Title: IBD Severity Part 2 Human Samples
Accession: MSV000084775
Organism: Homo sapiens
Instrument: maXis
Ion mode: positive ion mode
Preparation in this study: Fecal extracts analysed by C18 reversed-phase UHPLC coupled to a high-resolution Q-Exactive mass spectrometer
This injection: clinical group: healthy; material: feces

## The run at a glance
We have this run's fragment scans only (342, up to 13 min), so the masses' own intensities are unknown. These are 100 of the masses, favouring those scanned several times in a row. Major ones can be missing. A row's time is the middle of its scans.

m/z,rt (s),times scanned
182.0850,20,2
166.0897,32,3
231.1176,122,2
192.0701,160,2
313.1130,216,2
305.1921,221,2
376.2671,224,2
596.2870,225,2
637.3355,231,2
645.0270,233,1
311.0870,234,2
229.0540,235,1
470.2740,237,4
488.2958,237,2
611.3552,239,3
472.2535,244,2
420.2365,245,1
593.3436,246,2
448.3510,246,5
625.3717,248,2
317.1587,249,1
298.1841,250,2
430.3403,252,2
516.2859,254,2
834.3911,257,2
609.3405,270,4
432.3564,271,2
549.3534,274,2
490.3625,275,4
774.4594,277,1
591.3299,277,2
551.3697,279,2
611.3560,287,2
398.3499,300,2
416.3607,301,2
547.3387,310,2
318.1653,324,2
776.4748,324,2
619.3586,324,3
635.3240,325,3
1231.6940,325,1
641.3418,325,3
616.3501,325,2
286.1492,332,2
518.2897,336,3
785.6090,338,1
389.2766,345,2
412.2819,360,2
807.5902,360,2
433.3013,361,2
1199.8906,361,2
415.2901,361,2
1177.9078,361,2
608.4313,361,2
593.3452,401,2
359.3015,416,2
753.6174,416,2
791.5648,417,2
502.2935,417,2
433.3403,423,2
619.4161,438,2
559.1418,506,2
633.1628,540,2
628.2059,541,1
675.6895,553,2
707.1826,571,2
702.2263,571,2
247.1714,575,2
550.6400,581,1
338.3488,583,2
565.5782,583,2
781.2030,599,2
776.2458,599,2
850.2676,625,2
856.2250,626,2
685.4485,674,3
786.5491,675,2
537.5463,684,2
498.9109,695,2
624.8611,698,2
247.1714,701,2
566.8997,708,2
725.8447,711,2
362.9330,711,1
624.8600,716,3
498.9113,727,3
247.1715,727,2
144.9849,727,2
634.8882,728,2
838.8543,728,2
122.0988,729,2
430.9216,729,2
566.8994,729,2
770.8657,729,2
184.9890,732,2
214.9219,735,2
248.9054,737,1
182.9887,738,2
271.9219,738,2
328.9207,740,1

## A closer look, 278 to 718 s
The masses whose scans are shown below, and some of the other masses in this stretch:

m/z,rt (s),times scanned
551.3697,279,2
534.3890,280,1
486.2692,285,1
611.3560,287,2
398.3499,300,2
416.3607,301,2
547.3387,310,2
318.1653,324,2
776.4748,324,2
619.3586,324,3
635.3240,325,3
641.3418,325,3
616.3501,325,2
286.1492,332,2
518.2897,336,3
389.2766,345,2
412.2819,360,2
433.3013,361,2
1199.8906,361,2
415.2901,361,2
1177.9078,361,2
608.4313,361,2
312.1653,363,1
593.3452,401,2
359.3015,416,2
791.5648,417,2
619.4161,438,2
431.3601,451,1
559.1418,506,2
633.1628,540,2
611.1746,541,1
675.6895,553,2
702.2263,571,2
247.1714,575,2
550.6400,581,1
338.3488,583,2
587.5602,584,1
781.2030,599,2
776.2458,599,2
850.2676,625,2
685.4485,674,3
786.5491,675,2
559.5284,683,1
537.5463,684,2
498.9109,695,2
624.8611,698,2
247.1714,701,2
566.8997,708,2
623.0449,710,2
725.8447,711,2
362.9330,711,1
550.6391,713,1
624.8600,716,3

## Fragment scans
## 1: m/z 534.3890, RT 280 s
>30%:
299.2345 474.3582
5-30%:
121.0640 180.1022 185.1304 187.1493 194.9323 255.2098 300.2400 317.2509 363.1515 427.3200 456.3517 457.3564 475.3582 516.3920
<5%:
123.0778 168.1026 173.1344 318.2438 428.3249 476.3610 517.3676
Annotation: Ion C31H52NO6+, likely [M+H]+ of C31H51NO6; structure open.
Fragment ions:
- 121.0640 = C8H9O+
- 168.1026 = C9H14NO2+
- 180.1022 = C10H14NO2+
- 185.1304 = C14H17+
- 187.1493 = C14H19+
- 255.2098 = C19H27+
- 299.2345 = C21H31O+
- 318.2438 = C20H32NO2+
- 427.3200 = C28H43O3+
- 474.3582 = C29H48NO4+ (loss of C2H4O2)

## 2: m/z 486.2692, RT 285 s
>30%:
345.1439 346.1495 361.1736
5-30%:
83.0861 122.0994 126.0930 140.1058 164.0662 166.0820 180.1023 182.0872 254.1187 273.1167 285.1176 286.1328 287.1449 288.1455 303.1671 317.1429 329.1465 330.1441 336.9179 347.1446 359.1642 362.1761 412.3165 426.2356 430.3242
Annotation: Ion C26H36N3O6+, likely [M+H]+ of C26H35N3O6; structure open.
Fragment ions:
- 83.0861 = C6H11+
- 140.1058 = C8H14NO+
- 164.0662 = C4H10N3O4+
- 166.0820 = C4H12N3O4+
- 180.1023 = C10H14NO2+
- 254.1187 = C16H16NO2+
- 287.1449 = C14H23O6+
- 303.1671 = C17H23N2O3+
- 329.1465 = C18H21N2O4+
- 330.1441 = C17H20N3O4+
- 347.1446 = C19H23O6+
- 359.1642 = C24H23O3+
- 426.2356 = C24H32N3O4+ (loss of C2H4O2)

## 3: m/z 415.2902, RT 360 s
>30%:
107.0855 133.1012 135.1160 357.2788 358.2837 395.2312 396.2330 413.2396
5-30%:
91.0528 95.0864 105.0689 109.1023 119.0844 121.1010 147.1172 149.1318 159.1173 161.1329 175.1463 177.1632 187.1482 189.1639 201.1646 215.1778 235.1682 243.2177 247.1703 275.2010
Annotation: Tentative composition C26H39O4+. Possibly formed in the source.
Fragment ions:
- 91.0528 = C7H7+
- 95.0864 = C7H11+
- 105.0689 = C8H9+
- 107.0855 = C8H11+
- 109.1023 = C8H13+
- 119.0844 = C9H11+
- 121.1010 = C9H13+
- 133.1012 = C10H13+
- 135.1160 = C10H15+
- 147.1172 = C11H15+
- 149.1318 = C11H17+
- 159.1173 = C12H15+
- 161.1329 = C12H17+
- 175.1463 = C13H19+
- 177.1632 = C13H21+
- 187.1482 = C14H19+
- 189.1639 = C14H21+
- 201.1646 = C15H21+
- 215.1778 = C16H23+
- 235.1682 = C15H23O2+
- 247.1703 = C16H23O2+
- 275.2010 = C18H27O2+
- 357.2788 = C24H37O2+ (loss of C2H2O2)

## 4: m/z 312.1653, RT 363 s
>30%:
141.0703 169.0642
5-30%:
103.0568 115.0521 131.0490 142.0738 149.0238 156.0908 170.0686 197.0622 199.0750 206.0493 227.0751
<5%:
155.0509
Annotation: Tentative composition C16H26NO3S+.
Fragment ions:
- 103.0568 = C5H11S+
- 115.0521 = C9H7+
- 131.0490 = C9H7O+
- 141.0703 = C11H9+
- 149.0238 = C8H5O3+
- 155.0509 = C8H11OS+
- 169.0642 = C12H9O+
- 197.0622 = C10H13O2S+

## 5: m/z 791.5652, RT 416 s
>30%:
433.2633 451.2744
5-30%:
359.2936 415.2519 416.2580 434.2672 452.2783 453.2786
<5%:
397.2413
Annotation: Tentative composition C48H80KO6+. This ion alone may not settle the call.

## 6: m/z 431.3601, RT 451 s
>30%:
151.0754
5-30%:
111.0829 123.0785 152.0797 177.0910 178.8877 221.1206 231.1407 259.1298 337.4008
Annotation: Tentative composition C28H47O3+.
Fragment ions:
- 123.0785 = C8H11O+
- 151.0754 = C9H11O2+
- 177.0910 = C11H13O2+
Ranked candidates for C28H46O3 [M+H]+:
- Cc1c(O)cc2c(c1C)OC(C)(C(=O)CCC(C)CCCC(C)CCCC(C)C)CC2 (in silico), p=0.08
- Cc1c(O)cc2c(c1C)OC(C)(CCCC(C)CCCC(C)CCCC(C)C)CC2=O, p=0.05
- Cc1cc(O)c(C=O)c2c1OC(C)(CCCC(C)CCCC(C)CCCC(C)C)CC2, p=0.04
- Cc1c(O)cc2c(c1C)OC(C)(CCCC(C)CCCC(C)CCCC(C)C=O)CC2 (in silico), p=0.03
- other, p=0.80

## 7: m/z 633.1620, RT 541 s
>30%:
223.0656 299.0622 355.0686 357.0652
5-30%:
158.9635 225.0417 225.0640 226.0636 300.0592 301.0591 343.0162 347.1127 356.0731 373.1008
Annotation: Likely siloxane background ion. A better scan would help confirm this.

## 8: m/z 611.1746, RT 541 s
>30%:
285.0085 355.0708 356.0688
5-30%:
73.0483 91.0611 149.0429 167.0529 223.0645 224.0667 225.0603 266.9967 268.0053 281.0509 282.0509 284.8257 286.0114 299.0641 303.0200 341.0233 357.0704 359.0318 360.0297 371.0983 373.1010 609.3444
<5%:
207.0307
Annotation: Likely siloxane background ion.

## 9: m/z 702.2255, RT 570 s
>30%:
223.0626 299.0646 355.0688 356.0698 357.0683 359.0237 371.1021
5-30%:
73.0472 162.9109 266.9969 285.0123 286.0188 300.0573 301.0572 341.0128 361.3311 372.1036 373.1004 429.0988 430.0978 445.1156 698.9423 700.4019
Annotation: Likely siloxane background ion. A better scan would help confirm this.

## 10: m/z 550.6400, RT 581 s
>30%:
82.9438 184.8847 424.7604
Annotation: Likely inorganic or metal-containing ion. A better scan would help confirm this.

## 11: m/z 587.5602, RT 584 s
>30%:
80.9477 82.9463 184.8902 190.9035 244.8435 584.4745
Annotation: Likely inorganic or metal-containing ion. A better scan would help confirm this.

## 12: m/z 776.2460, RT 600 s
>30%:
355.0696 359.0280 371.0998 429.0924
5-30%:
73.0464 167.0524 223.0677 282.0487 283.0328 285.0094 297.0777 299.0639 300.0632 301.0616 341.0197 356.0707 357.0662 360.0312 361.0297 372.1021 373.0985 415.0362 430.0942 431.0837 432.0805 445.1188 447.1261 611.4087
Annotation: Likely siloxane background ion.

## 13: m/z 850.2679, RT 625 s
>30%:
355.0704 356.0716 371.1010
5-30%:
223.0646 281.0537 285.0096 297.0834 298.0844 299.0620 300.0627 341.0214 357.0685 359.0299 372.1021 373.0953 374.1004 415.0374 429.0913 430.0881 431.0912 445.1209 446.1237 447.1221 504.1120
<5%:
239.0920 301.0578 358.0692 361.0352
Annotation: Likely siloxane background ion.

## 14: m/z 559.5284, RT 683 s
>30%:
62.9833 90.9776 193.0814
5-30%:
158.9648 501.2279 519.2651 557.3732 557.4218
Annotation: Likely inorganic or metal-containing ion. A better scan would help confirm this.

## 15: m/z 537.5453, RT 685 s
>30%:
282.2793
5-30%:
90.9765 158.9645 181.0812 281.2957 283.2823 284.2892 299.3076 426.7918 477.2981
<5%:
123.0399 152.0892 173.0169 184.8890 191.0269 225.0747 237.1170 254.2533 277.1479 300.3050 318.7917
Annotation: Tentatively N-[2-(hexadecanoylamino)ethyl]hexadecanamide, CCCCCCCCCCCCCCCC(=O)NCCNC(=O)CCCCCCCCCCCCCCC or a related isomer (C34H68N2O2, [M+H]+).
Fragment ions:
- 281.2957 = C18H37N2+
- 282.2793 = C18H36NO+
- 299.3076 = C18H39N2O+

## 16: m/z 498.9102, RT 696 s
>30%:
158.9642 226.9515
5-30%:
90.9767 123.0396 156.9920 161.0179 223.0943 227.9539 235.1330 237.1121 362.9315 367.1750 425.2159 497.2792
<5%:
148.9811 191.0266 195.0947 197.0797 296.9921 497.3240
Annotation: Likely inorganic or metal-containing ion. A better scan would help confirm this.

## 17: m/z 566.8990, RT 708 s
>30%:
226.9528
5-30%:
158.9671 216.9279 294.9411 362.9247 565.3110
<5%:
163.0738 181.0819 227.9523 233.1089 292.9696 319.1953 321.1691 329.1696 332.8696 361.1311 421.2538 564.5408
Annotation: Likely inorganic or metal-containing ion.

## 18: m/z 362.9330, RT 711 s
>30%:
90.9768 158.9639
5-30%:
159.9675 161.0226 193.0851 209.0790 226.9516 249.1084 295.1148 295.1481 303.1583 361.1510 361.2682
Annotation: Likely inorganic or metal-containing ion.

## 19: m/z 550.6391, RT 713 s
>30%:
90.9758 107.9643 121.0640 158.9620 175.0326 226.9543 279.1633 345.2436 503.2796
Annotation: Likely inorganic or metal-containing ion. A better scan would help confirm this.

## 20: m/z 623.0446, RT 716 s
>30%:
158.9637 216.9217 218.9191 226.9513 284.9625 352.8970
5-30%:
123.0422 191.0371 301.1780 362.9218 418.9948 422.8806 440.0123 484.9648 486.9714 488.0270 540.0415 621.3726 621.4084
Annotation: Likely inorganic or metal-containing ion. A better scan would help confirm this.

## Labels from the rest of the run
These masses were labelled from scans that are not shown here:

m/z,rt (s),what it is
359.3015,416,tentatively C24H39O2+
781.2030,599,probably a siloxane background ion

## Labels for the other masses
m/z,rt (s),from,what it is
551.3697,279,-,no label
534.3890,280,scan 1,probably C31H51NO6 [M+H]+
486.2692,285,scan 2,probably C26H35N3O6 [M+H]+
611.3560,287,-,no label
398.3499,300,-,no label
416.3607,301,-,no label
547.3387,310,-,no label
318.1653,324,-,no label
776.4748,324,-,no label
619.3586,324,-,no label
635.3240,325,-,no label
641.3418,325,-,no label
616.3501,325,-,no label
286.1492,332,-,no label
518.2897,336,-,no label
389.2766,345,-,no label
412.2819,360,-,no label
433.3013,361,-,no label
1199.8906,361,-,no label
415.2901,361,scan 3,tentatively C26H39O4+
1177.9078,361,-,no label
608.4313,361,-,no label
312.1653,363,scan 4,tentatively C16H26NO3S+
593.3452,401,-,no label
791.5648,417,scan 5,tentatively C48H80KO6+
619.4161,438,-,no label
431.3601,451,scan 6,tentatively C28H47O3+
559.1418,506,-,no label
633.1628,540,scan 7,probably a siloxane background ion
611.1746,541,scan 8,probably a siloxane background ion
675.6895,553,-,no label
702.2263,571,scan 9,probably a siloxane background ion
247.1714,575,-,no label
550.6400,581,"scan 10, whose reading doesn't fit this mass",no label
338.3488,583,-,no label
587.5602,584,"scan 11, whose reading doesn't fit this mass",no label
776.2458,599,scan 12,probably a siloxane background ion
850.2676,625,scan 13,probably a siloxane background ion
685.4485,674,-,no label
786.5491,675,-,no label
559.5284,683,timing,"probably [M+Na]+ of the molecule that gives 537.5463 (tentatively N-[2-(hexadecanoylamino)ethyl]hexadecanamide or an isomer), usually a lab contaminant"
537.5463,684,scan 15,"tentatively N-[2-(hexadecanoylamino)ethyl]hexadecanamide or an isomer, C34H68N2O2 [M+H]+, usually a lab contaminant"
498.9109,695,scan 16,probably an inorganic or metal-containing ion
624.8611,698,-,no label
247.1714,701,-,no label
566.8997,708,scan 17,probably an inorganic or metal-containing ion
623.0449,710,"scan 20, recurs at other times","probably an inorganic or metal-containing ion (perhaps background, or a peak's tail)"
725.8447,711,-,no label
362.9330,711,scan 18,probably an inorganic or metal-containing ion
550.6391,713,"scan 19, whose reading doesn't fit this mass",no label
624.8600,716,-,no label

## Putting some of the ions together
- At 684 s, 2 masses probably come from one molecule, tentatively N-[2-(hexadecanoylamino)ethyl]hexadecanamide or an isomer (C34H68N2O2), usually a lab contaminant: 537.5463 [M+H]+ and 559.5284 [M+Na]+.